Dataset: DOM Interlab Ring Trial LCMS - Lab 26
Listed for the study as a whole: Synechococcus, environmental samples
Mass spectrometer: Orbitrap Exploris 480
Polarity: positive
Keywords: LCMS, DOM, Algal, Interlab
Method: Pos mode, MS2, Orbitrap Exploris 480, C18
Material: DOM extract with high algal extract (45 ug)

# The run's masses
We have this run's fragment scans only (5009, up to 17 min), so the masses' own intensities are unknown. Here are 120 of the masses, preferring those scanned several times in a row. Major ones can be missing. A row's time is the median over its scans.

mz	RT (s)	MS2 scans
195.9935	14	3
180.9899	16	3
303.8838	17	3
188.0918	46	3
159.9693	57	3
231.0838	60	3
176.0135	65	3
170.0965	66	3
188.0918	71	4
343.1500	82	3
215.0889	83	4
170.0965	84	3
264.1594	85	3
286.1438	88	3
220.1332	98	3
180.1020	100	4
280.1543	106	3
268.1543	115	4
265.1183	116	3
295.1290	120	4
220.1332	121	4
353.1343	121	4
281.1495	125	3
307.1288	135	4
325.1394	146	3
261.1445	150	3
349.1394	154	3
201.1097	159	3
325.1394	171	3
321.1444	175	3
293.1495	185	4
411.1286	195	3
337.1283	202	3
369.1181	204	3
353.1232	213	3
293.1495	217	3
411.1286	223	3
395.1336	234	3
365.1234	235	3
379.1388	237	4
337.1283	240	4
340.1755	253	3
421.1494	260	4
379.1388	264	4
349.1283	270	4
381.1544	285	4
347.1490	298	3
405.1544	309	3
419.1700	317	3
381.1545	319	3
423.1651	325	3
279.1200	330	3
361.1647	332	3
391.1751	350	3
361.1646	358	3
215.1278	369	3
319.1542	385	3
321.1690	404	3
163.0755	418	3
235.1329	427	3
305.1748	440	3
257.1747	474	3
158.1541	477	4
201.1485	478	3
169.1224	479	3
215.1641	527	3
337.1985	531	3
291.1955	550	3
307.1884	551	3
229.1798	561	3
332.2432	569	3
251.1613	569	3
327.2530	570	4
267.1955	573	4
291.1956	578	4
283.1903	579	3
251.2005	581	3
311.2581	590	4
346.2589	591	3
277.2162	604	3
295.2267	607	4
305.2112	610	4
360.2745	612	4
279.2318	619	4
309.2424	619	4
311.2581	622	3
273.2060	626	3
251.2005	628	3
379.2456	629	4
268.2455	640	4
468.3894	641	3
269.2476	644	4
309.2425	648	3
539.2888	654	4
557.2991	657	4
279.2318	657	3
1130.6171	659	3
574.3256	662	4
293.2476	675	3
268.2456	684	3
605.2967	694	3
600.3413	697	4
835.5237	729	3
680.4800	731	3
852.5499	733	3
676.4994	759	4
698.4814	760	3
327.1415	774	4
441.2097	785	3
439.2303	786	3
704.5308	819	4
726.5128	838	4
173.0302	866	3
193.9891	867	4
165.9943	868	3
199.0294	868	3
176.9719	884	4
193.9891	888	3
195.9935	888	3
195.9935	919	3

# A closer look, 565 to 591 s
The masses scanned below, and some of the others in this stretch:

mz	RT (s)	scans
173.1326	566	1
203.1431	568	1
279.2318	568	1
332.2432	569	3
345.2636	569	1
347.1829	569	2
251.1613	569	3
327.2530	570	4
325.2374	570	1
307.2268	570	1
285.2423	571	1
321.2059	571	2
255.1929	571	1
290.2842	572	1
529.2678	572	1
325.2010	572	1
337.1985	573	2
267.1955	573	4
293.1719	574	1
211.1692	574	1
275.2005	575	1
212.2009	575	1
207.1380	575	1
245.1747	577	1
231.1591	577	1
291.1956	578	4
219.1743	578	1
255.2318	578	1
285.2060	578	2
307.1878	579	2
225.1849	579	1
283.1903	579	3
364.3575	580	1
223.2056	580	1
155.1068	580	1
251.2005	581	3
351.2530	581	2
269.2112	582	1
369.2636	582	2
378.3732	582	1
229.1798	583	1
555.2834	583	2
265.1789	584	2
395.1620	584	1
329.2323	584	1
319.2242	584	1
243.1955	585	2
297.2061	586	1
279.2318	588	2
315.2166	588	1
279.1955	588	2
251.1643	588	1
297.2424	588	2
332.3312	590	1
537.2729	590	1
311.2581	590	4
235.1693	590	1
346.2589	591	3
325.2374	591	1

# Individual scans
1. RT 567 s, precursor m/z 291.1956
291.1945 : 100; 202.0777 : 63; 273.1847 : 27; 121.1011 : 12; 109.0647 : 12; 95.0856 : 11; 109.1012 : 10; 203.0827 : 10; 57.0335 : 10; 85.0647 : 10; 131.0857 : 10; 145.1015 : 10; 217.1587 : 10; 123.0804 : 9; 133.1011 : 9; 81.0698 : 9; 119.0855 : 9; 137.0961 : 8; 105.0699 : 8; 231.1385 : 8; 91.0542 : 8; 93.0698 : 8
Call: Ion formula C18H27O3+; adduct and structure open.
Peak formulas, by exact mass:
291.1945: C18H27O3+ (precursor)
273.1847: C18H25O2+ (loss of H2O)
231.1385: C15H19O2+ (loss of C3H8O)
217.1587: C15H21O+ (loss of C3H6O2)
145.1015: C11H13+
137.0961: C9H13O+
133.1011: C10H13+
131.0857: C10H11+
119.0855: C9H11+
109.1012: C8H13+
109.0647: C7H9O+
105.0699: C8H9+
95.0856: C7H11+
93.0698: C7H9+
91.0542: C7H7+
85.0647: C5H9O+
81.0698: C6H9+
57.0335: C3H5O+

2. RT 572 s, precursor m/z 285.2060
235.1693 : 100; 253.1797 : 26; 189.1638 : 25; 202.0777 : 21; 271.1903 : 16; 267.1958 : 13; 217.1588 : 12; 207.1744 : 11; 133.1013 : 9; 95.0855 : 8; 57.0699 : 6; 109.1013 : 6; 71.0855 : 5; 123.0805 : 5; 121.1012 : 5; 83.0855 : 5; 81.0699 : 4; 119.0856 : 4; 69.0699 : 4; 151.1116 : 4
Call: Likely formula C16H28O4 ([M+H]+, ion C16H29O4+).
Peak formulas, by exact mass:
271.1903: C15H27O4+ (loss of CH2)
267.1958: C16H27O3+ (loss of H2O)
253.1797: C15H25O3+ (loss of CH4O)
235.1693: C15H23O2+
217.1588: C15H21O+
207.1744: C14H23O+ (loss of C2H6O3)
189.1638: C14H21+
151.1116: C10H15O+
133.1013: C10H13+
119.0856: C9H11+
109.1013: C8H13+
95.0855: C7H11+
83.0855: C6H11+
81.0699: C6H9+
71.0855: C5H11+
69.0699: C5H9+
57.0699: C4H9+

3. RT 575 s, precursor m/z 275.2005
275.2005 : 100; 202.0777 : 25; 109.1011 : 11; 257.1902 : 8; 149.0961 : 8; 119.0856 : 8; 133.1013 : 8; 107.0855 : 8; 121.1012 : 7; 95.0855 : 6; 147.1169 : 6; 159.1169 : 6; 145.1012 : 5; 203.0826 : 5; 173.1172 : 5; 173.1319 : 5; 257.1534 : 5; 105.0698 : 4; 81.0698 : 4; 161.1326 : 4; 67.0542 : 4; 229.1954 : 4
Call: Ion formula C18H27O2+; adduct and structure open.
Peak formulas, by exact mass:
275.2005: C18H27O2+ (precursor)
257.1902: C18H25O+ (loss of H2O)
229.1954: C17H25+ (loss of CH2O2)
173.1319: C13H17+
161.1326: C12H17+
159.1169: C12H15+
149.0961: C10H13O+
147.1169: C11H15+
145.1012: C11H13+
133.1013: C10H13+
119.0856: C9H11+
109.1011: C8H13+
107.0855: C8H11+
105.0698: C8H9+
95.0855: C7H11+
81.0698: C6H9+
67.0542: C5H7+

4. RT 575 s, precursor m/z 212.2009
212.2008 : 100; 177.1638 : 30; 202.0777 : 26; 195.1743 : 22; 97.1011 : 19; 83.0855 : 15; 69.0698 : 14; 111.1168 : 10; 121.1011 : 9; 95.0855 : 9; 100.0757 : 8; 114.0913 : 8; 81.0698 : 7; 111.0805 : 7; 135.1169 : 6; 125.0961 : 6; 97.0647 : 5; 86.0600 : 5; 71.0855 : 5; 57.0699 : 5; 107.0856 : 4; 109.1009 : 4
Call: Ion formula C13H26NO+; adduct and structure open.
Peak formulas, by exact mass:
212.2008: C13H26NO+ (precursor)
195.1743: C13H23O+ (loss of NH3)
177.1638: C13H21+ (loss of H2O + NH3)
135.1169: C10H15+
125.0961: C8H13O+ (loss of C5H13N)
114.0913: C6H12NO+ (loss of C7H14)
111.1168: C8H15+
111.0805: C7H11O+
109.1009: C8H13+
107.0856: C8H11+
100.0757: C5H10NO+
97.1011: C7H13+
97.0647: C6H9O+
95.0855: C7H11+
86.0600: C4H8NO+
83.0855: C6H11+
81.0698: C6H9+
71.0855: C5H11+
69.0698: C5H9+
57.0699: C4H9+

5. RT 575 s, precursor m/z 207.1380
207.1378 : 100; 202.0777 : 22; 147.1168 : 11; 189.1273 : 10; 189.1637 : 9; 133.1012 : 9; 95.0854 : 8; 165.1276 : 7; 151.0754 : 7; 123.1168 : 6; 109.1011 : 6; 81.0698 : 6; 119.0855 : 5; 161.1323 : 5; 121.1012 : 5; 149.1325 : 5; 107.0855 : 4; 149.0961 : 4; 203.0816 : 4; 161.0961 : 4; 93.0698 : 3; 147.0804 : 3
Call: Ion formula C13H19O2+; adduct and structure open.
Peak formulas, by exact mass:
207.1378: C13H19O2+ (precursor)
189.1273: C13H17O+ (loss of H2O)
165.1276: C11H17O+ (loss of C2H2O)
161.1323: C12H17+ (loss of CH2O2)
161.0961: C11H13O+ (loss of C2H6O)
151.0754: C9H11O2+ (loss of C4H8)
149.1325: C11H17+ (loss of C2H2O2)
149.0961: C10H13O+ (loss of C3H6O)
147.1168: C11H15+ (loss of C2H4O2)
147.0804: C10H11O+ (loss of C3H8O)
133.1012: C10H13+ (loss of C3H6O2)
123.1168: C9H15+ (loss of C4H4O2)
119.0855: C9H11+ (loss of C4H8O2)
109.1011: C8H13+ (loss of C5H6O2)
107.0855: C8H11+
95.0854: C7H11+
93.0698: C7H9+
81.0698: C6H9+

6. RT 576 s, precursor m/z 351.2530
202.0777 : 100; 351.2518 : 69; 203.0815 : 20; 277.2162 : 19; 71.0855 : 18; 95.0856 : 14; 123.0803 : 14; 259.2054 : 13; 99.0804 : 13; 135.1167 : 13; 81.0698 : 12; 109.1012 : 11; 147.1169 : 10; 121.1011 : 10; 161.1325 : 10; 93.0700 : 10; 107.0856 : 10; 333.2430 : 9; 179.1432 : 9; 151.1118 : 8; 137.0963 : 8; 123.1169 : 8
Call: Ion formula probably C21H35O4+.
Peak formulas, by exact mass:
351.2518: C21H35O4+ (precursor)
333.2430: C21H33O3+ (loss of H2O)
277.2162: C18H29O2+ (loss of C3H6O2)
259.2054: C18H27O+ (loss of C3H8O3)
179.1432: C12H19O+
161.1325: C12H17+
151.1118: C10H15O+
147.1169: C11H15+
137.0963: C9H13O+
135.1167: C10H15+
123.1169: C9H15+
109.1012: C8H13+
107.0856: C8H11+
99.0804: C6H11O+
95.0856: C7H11+
93.0700: C7H9+
81.0698: C6H9+
71.0855: C5H11+

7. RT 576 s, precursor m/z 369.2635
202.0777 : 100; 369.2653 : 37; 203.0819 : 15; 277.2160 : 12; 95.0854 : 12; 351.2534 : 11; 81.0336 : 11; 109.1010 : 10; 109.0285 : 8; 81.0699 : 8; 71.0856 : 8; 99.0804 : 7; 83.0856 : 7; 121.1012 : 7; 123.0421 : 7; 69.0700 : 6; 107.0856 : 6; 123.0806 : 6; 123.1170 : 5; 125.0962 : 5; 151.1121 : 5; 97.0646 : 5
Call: Likely formula C21H36O5 ([M+H]+, ion C21H37O5+).

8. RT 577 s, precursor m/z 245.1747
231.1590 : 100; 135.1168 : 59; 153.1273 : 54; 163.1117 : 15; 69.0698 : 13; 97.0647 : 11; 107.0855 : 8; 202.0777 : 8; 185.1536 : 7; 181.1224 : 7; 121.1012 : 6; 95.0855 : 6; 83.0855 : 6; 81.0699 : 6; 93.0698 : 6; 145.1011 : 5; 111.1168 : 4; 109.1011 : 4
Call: Likely formula C13H24O4 ([M+H]+, ion C13H25O4+). Class: Fatty Acyls.
Peak formulas, by exact mass:
231.1590: C12H23O4+ (loss of CH2)
185.1536: C11H21O2+ (loss of C2H4O2)
181.1224: C11H17O2+
163.1117: C11H15O+
153.1273: C10H17O+ (loss of C3H8O3)
145.1011: C11H13+
135.1168: C10H15+
111.1168: C8H15+
109.1011: C8H13+
107.0855: C8H11+
97.0647: C6H9O+
95.0855: C7H11+
93.0698: C7H9+
83.0855: C6H11+
81.0699: C6H9+
69.0698: C5H9+
Chance of each structure for C13H24O4 [M+H]+:
Dimethyl undecanedioate, COC(=O)CCCCCCCCCC(=O)OC 0.14
12-methoxy-12-oxododecanoic acid, COC(=O)CCCCCCCCCCC(=O)O 0.04
not listed 0.82

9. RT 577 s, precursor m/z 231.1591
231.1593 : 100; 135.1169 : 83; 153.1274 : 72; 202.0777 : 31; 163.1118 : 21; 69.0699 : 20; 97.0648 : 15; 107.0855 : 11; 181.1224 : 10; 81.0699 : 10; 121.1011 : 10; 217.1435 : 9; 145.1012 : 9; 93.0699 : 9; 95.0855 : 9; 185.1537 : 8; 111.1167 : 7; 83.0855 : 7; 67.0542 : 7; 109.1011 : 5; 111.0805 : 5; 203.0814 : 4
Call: Ion formula C12H23O4+; adduct and structure open.
Peak formulas, by exact mass:
231.1593: C12H23O4+ (precursor)
217.1435: C11H21O4+ (loss of CH2)
185.1537: C11H21O2+ (loss of CH2O2)
181.1224: C11H17O2+
163.1118: C11H15O+
153.1274: C10H17O+ (loss of C2H6O3)
145.1012: C11H13+
135.1169: C10H15+
111.1167: C8H15+
111.0805: C7H11O+
109.1011: C8H13+
107.0855: C8H11+
97.0648: C6H9O+
95.0855: C7H11+
93.0699: C7H9+
83.0855: C6H11+
81.0699: C6H9+
69.0699: C5H9+
67.0542: C5H7+

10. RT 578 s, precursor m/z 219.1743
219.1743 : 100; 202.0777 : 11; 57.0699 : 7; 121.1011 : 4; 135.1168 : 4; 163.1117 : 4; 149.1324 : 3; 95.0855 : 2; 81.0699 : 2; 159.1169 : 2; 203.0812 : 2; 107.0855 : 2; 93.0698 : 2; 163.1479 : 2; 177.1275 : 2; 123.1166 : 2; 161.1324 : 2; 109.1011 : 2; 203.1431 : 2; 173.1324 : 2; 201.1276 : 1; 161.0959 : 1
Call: Ion formula C15H23O+; adduct and structure open.
Peak formulas, by exact mass:
219.1743: C15H23O+ (precursor)
203.1431: C14H19O+ (loss of CH4)
177.1275: C12H17O+ (loss of C3H6)
173.1324: C13H17+ (loss of C2H6O)
163.1479: C12H19+ (loss of C3H4O)
163.1117: C11H15O+ (loss of C4H8)
161.1324: C12H17+ (loss of C3H6O)
161.0959: C11H13O+ (loss of C4H10)
159.1169: C12H15+ (loss of C3H8O)
149.1324: C11H17+ (loss of C4H6O)
135.1168: C10H15+ (loss of C5H8O)
123.1166: C9H15+ (loss of C6H8O)
109.1011: C8H13+
107.0855: C8H11+
95.0855: C7H11+
93.0698: C7H9+
81.0699: C6H9+
57.0699: C4H9+

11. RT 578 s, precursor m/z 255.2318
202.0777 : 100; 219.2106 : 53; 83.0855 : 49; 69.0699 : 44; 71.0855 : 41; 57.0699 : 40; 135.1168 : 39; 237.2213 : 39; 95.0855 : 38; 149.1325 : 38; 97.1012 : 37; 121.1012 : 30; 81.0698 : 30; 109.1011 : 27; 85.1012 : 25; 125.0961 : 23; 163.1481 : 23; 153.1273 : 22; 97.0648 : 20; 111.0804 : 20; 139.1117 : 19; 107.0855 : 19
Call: Likely formula C16H30O2 ([M+H]+, ion C16H31O2+).
Peak formulas, by exact mass:
237.2213: C16H29O+ (loss of H2O)
219.2106: C16H27+ (loss of 2 H2O)
153.1273: C10H17O+
139.1117: C9H15O+
135.1168: C10H15+
125.0961: C8H13O+
111.0804: C7H11O+
109.1011: C8H13+
107.0855: C8H11+
97.1012: C7H13+
97.0648: C6H9O+
95.0855: C7H11+
85.1012: C6H13+
83.0855: C6H11+
81.0698: C6H9+
71.0855: C5H11+
69.0699: C5H9+
57.0699: C4H9+

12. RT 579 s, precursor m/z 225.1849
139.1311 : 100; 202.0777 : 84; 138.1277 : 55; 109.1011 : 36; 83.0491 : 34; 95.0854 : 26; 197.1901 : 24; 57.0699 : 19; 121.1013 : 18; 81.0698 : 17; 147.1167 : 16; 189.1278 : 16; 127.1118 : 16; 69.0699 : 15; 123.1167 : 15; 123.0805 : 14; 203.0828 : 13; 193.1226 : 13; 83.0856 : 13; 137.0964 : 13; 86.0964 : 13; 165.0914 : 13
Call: Mass differences fit CO to 197.1901. Low-mass fragments fit 137.0964 C9H13O+, 127.1118 C8H15O+, 123.1167 C9H15+, 109.1011 C8H13+, 95.0854 C7H11+, 83.0856 C6H11+, 83.0491 C5H7O+, 81.0698 C6H9+, 69.0699 C5H9+, 57.0699 C4H9+.

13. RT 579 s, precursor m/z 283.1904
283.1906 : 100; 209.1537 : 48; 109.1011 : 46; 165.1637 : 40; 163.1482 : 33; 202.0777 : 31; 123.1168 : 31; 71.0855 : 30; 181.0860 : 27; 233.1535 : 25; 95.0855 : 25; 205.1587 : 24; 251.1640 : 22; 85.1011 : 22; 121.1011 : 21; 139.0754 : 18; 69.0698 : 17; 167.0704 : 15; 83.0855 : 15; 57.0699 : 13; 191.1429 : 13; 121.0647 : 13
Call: Ion formula probably C16H27O4+.
Peak formulas, by exact mass:
283.1906: C16H27O4+ (precursor)
251.1640: C15H23O3+ (loss of CH4O)
233.1535: C15H21O2+
209.1537: C13H21O2+ (loss of C3H6O2)
205.1587: C14H21O+ (loss of C2H6O3)
191.1429: C13H19O+ (loss of C3H8O3)
181.0860: C10H13O3+
167.0704: C9H11O3+
165.1637: C12H21+
163.1482: C12H19+
139.0754: C8H11O2+
123.1168: C9H15+
121.0647: C8H9O+
109.1011: C8H13+
95.0855: C7H11+
85.1011: C6H13+
83.0855: C6H11+
71.0855: C5H11+
69.0698: C5H9+
57.0699: C4H9+

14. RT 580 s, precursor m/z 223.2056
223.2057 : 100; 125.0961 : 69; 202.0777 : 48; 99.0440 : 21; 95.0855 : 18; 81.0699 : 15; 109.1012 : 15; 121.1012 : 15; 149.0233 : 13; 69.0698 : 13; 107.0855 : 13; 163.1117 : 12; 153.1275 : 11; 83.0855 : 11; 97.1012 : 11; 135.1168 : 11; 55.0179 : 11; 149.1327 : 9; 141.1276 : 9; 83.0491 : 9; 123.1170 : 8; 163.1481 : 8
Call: Ion formula C15H27O+; adduct and structure open.
Peak formulas, by exact mass:
223.2057: C15H27O+ (precursor)
163.1481: C12H19+ (loss of C3H8O)
153.1275: C10H17O+ (loss of C5H10)
149.1327: C11H17+ (loss of C4H10O)
141.1276: C9H17O+ (loss of C6H10)
135.1168: C10H15+ (loss of C5H12O)
125.0961: C8H13O+ (loss of C7H14)
123.1170: C9H15+
109.1012: C8H13+
107.0855: C8H11+
97.1012: C7H13+
95.0855: C7H11+
83.0855: C6H11+
83.0491: C5H7O+
81.0699: C6H9+
69.0698: C5H9+
55.0179: C3H3O+

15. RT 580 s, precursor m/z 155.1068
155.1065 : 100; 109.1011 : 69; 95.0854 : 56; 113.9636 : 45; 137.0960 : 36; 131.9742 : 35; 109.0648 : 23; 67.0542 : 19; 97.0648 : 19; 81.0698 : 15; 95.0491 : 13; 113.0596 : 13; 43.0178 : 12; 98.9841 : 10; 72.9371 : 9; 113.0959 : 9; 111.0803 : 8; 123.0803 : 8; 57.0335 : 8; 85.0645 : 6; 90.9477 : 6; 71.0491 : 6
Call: Ion formula probably C9H15O2+. The call may need more than this one scan.
Peak formulas, by exact mass:
155.1065: C9H15O2+ (precursor)
137.0960: C9H13O+ (loss of H2O)
113.0959: C7H13O+ (loss of C2H2O)
113.0596: C6H9O2+ (loss of C3H6)
111.0803: C7H11O+ (loss of C2H4O)
109.1011: C8H13+ (loss of CH2O2)
109.0648: C7H9O+ (loss of C2H6O)
97.0648: C6H9O+ (loss of C3H6O)
95.0854: C7H11+ (loss of C2H4O2)
95.0491: C6H7O+ (loss of C3H8O)
85.0645: C5H9O+ (loss of C4H6O)
81.0698: C6H9+ (loss of C3H6O2)
71.0491: C4H7O+ (loss of C5H8O)
67.0542: C5H7+ (loss of C4H8O2)
57.0335: C3H5O+ (loss of C6H10O)
43.0178: C2H3O+

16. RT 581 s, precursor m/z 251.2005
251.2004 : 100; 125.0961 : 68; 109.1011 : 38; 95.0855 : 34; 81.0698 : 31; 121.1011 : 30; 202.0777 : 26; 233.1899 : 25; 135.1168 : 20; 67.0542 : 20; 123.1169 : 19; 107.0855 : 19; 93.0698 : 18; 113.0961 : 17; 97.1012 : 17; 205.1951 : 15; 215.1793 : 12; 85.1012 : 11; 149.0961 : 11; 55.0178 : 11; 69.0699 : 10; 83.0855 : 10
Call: Ion formula C16H27O2+; adduct and structure open.
Peak formulas, by exact mass:
251.2004: C16H27O2+ (precursor)
233.1899: C16H25O+ (loss of H2O)
215.1793: C16H23+ (loss of 2 H2O)
205.1951: C15H25+ (loss of CH2O2)
149.0961: C10H13O+
135.1168: C10H15+
125.0961: C8H13O+
123.1169: C9H15+
113.0961: C7H13O+
109.1011: C8H13+
107.0855: C8H11+
97.1012: C7H13+
95.0855: C7H11+
93.0698: C7H9+
85.1012: C6H13+
83.0855: C6H11+
81.0698: C6H9+
69.0699: C5H9+
67.0542: C5H7+
55.0178: C3H3O+

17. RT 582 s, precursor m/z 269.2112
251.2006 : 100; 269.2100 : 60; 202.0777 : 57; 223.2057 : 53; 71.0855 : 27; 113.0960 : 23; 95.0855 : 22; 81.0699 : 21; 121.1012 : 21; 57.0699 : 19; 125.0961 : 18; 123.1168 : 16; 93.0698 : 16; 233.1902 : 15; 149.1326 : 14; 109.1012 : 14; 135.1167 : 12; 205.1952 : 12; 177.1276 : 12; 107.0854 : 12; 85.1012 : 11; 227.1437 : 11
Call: Likely formula C16H28O3 ([M+H]+, ion C16H29O3+).
Peak formulas, by exact mass:
269.2100: C16H29O3+ (precursor)
251.2006: C16H27O2+ (loss of H2O)
233.1902: C16H25O+ (loss of 2 H2O)
223.2057: C15H27O+ (loss of CH2O2)
205.1952: C15H25+ (loss of CH2O2 + H2O)
149.1326: C11H17+
135.1167: C10H15+
125.0961: C8H13O+
123.1168: C9H15+
113.0960: C7H13O+
109.1012: C8H13+
107.0854: C8H11+
95.0855: C7H11+
93.0698: C7H9+
85.1012: C6H13+
81.0699: C6H9+
71.0855: C5H11+
57.0699: C4H9+

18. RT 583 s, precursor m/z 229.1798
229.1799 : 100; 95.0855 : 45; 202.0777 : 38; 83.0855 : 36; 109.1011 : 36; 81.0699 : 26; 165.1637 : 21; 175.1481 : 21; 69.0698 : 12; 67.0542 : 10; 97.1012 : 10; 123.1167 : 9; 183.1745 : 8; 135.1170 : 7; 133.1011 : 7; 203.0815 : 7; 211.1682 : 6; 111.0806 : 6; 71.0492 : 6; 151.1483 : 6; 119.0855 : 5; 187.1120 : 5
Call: Likely formula C13H24O3 ([M+H]+, ion C13H25O3+).
Peak formulas, by exact mass:
229.1799: C13H25O3+ (precursor)
183.1745: C12H23O+ (loss of CH2O2)
175.1481: C13H19+ (loss of 3 H2O)
165.1637: C12H21+ (loss of CH2O2 + H2O)
151.1483: C11H19+ (loss of C2H6O3)
135.1170: C10H15+
133.1011: C10H13+
123.1167: C9H15+
119.0855: C9H11+
111.0806: C7H11O+
109.1011: C8H13+
97.1012: C7H13+
95.0855: C7H11+
83.0855: C6H11+
81.0699: C6H9+
71.0492: C4H7O+
69.0698: C5H9+
67.0542: C5H7+

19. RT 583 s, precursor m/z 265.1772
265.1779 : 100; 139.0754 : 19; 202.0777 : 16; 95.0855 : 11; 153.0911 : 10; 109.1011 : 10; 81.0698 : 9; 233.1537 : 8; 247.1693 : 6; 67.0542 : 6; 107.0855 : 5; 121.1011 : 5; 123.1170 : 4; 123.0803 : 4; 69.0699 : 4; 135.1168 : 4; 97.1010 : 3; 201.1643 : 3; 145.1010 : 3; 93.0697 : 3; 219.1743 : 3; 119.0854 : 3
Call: Likely formula C14H26O3 ([M+Na]+, ion C14H26NaO3+). Another ion of the same compound would help confirm this.
Peak formulas, by exact mass:
265.1779: C14H26NaO3+ (precursor)
153.0911: C9H13O2+
145.1010: C11H13+
139.0754: C8H11O2+
135.1168: C10H15+
123.1170: C9H15+
119.0854: C9H11+
109.1011: C8H13+
107.0855: C8H11+
97.1010: C7H13+
95.0855: C7H11+
93.0697: C7H9+
81.0698: C6H9+
69.0699: C5H9+
67.0542: C5H7+

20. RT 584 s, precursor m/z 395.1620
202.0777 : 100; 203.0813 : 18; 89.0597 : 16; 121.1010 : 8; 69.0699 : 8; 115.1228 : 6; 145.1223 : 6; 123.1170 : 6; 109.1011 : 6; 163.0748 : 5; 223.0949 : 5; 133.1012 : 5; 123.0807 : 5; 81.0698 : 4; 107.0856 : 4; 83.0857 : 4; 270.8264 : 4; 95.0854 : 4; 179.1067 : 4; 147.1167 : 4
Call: Likely formula C20H27O6P ([M+H]+, ion C20H28O6P+). This scan alone may not settle the call.
Peak formulas, by exact mass:
179.1067: C11H15O2+
163.0748: C10H11O2+
147.1167: C11H15+
145.1223: C8H17O2+
133.1012: C10H13+
123.1170: C9H15+
109.1011: C8H13+
107.0856: C8H11+
95.0854: C7H11+
89.0597: C4H9O2+
83.0857: C6H11+
81.0698: C6H9+
69.0699: C5H9+
Chance of each structure for C20H27O6P [M+H]+:
CCCCOCCOCCOP(=O)(Oc1ccccc1)Oc1ccccc1 (in silico) 0.16
not listed 0.84

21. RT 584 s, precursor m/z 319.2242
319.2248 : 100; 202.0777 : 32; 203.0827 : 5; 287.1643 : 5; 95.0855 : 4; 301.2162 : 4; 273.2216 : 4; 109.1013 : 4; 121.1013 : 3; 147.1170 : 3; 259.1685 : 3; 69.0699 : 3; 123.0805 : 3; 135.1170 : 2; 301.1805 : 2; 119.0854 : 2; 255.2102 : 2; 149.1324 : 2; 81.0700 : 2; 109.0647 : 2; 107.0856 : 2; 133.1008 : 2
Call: Ion formula C18H32NaO3+; adduct and structure open. Another ion of the same compound would help confirm this.

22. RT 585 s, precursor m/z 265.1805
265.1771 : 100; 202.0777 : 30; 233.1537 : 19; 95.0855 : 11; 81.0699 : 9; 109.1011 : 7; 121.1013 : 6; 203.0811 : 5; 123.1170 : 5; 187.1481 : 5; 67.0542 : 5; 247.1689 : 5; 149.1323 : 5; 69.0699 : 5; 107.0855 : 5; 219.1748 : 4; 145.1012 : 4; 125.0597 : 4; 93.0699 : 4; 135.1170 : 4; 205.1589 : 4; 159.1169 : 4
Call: Mass differences fit H2O to 247.1689, CH4O to 233.1537, CH2O2 to 219.1748, C2H4O2 to 205.1589. Low-mass fragments fit 159.1169 C12H15+, 149.1323 C11H17+, 145.1012 C11H13+, 135.1170 C10H15+, 125.0597 C7H9O2+, 123.1170 C9H15+, 109.1011 C8H13+, 107.0855 C8H11+, 95.0855 C7H11+, 93.0699 C7H9+, 81.0699 C6H9+, 69.0699 C5H9+, 67.0542 C5H7+.

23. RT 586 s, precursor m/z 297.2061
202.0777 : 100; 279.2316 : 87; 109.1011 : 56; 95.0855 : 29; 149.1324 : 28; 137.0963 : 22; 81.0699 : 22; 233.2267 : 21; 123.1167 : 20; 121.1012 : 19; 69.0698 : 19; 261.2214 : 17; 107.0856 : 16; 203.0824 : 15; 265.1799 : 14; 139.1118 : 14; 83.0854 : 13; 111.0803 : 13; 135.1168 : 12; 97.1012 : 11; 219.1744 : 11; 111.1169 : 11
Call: Ion formula C17H29O4+; adduct and structure open.
Peak formulas, by exact mass:
265.1799: C16H25O3+ (loss of CH4O)
219.1744: C15H23O+ (loss of C2H6O3)
149.1324: C11H17+
139.1118: C9H15O+
137.0963: C9H13O+
135.1168: C10H15+
123.1167: C9H15+
111.1169: C8H15+
111.0803: C7H11O+
109.1011: C8H13+
107.0856: C8H11+
97.1012: C7H13+
95.0855: C7H11+
83.0854: C6H11+
81.0699: C6H9+
69.0698: C5H9+

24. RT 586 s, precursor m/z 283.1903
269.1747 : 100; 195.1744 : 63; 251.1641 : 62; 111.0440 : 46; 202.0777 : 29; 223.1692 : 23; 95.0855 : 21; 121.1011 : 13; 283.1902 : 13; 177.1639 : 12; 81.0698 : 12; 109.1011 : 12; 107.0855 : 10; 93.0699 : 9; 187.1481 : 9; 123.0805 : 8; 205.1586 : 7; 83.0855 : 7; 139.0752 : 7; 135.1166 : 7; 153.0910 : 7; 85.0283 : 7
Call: Ion formula C16H27O4+; adduct and structure open.
Peak formulas, by exact mass:
283.1902: C16H27O4+ (precursor)
269.1747: C15H25O4+ (loss of CH2)
251.1641: C15H23O3+ (loss of CH4O)
223.1692: C14H23O2+ (loss of C2H4O2)
205.1586: C14H21O+ (loss of C2H6O3)
195.1744: C13H23O+ (loss of C3H4O3)
187.1481: C14H19+
177.1639: C13H21+
153.0910: C9H13O2+
139.0752: C8H11O2+
135.1166: C10H15+
111.0440: C6H7O2+
109.1011: C8H13+
107.0855: C8H11+
95.0855: C7H11+
93.0699: C7H9+
85.0283: C4H5O2+
83.0855: C6H11+
81.0698: C6H9+

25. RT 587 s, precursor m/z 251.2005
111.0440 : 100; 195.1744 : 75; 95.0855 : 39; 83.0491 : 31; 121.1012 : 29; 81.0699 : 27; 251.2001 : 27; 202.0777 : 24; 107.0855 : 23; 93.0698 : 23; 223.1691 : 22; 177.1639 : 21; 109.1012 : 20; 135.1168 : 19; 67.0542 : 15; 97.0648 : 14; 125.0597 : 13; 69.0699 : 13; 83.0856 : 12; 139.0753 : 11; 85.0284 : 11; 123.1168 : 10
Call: Elutes with scan 17, and together they fit one molecule, C16H28O3, as [M+H]+ there and [M+H-H2O]+ here. So this ion is probably C16H27O2+.
Peak formulas, by exact mass:
251.2001: C16H27O2+ (precursor)
223.1691: C14H23O2+ (loss of C2H4)
195.1744: C13H23O+ (loss of C3H4O)
177.1639: C13H21+ (loss of C3H6O2)
139.0753: C8H11O2+
135.1168: C10H15+
125.0597: C7H9O2+
123.1168: C9H15+
111.0440: C6H7O2+
109.1012: C8H13+
107.0855: C8H11+
97.0648: C6H9O+
95.0855: C7H11+
93.0698: C7H9+
85.0284: C4H5O2+
83.0856: C6H11+
83.0491: C5H7O+
81.0699: C6H9+
69.0699: C5H9+
67.0542: C5H7+

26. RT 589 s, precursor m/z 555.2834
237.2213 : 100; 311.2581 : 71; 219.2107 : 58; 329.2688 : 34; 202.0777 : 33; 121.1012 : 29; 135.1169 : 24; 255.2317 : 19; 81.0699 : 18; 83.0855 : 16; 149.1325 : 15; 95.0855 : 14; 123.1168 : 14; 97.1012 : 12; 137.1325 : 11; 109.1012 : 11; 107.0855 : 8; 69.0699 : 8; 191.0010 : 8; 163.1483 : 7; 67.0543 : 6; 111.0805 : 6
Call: Likely formula C25H46O11S ([M+H]+, ion C25H47O11S+).
Peak formulas, by exact mass:
329.2688: C19H37O4+
311.2581: C19H35O3+
255.2317: C16H31O2+
237.2213: C16H29O+
219.2107: C16H27+
191.0010: C6H7O5S+
163.1483: C12H19+
149.1325: C11H17+
137.1325: C10H17+
135.1169: C10H15+
123.1168: C9H15+
111.0805: C7H11O+
109.1012: C8H13+
107.0855: C8H11+
97.1012: C7H13+
95.0855: C7H11+
83.0855: C6H11+
81.0699: C6H9+
69.0699: C5H9+
67.0543: C5H7+

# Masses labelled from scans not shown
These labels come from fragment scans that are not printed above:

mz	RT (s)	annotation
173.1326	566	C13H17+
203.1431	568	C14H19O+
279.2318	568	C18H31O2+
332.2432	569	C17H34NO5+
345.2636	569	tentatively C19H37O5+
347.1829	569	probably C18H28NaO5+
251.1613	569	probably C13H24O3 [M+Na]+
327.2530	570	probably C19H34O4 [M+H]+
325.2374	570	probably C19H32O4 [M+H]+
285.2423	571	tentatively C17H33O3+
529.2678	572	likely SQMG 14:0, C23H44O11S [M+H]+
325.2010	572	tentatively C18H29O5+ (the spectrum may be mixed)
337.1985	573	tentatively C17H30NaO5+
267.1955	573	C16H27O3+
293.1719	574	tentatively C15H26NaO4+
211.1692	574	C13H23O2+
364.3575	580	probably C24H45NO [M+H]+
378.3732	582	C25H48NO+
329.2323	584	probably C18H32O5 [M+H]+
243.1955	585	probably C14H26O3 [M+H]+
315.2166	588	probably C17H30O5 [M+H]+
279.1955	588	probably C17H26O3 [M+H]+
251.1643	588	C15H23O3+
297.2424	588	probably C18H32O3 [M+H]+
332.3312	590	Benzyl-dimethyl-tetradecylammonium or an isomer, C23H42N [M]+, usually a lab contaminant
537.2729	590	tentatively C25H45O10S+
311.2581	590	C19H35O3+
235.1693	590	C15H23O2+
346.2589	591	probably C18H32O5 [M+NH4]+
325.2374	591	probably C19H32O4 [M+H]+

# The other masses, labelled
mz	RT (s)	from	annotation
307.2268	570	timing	probably [M+H-H2O]+ of the molecule that gives 325.2374 (C19H32O4)
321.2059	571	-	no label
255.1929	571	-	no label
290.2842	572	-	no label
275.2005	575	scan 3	C18H27O2+
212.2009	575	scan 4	C13H26NO+
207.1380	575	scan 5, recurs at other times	C13H19O2+ (perhaps background, or a peak's tail)
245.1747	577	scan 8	probably C13H24O4 [M+H]+
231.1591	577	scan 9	C12H23O4+
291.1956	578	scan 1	C18H27O3+
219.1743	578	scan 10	C15H23O+
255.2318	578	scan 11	probably C16H30O2 [M+H]+
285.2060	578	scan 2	probably C16H28O4 [M+H]+
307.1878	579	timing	probably [M+Na]+ of the molecule that gives 285.2060 (C16H28O4)
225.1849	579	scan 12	no label
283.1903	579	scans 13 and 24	tentatively C16H27O4+
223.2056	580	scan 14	C15H27O+
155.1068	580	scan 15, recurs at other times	tentatively C9H15O2+ (perhaps background, or a peak's tail)
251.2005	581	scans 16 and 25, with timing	probably [M+H-H2O]+ of the molecule that gives 269.2112 (C16H28O3)
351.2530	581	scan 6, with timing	probably [M+H-H2O]+ of the molecule that gives 369.2636 (C21H36O5)
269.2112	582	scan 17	probably C16H28O3 [M+H]+
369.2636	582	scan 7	probably C21H36O5 [M+H]+
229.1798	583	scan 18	probably C13H24O3 [M+H]+
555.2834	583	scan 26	probably C25H46O11S [M+H]+
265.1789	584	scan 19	probably C14H26O3 [M+Na]+
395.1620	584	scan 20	probably C20H27O6P [M+H]+
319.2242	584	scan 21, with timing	probably [M+Na]+ of the molecule that gives 297.2424 (C18H32O3)
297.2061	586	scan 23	C17H29O4+
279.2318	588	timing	probably [M+H-H2O]+ of the molecule that gives 297.2424 (C18H32O3)

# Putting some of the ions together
- At 570 s, 2 masses probably come from one molecule, C19H32O4: 325.2374 [M+H]+ and 307.2268 [M+H-H2O]+.
- At 578 s, 2 masses probably come from one molecule, C16H28O4: 285.2060 [M+H]+ and 307.1878 [M+Na]+.
- At 582 s, 2 masses probably come from one molecule, C16H28O3: 269.2112 [M+H]+ and 251.2005 [M+H-H2O]+.
- At 582 s, 2 masses probably come from one molecule, C21H36O5: 369.2636 [M+H]+ and 351.2530 [M+H-H2O]+.
- At 588 s, 3 masses probably come from one molecule, C18H32O3: 297.2424 [M+H]+, 319.2242 [M+Na]+ and 279.2318 [M+H-H2O]+.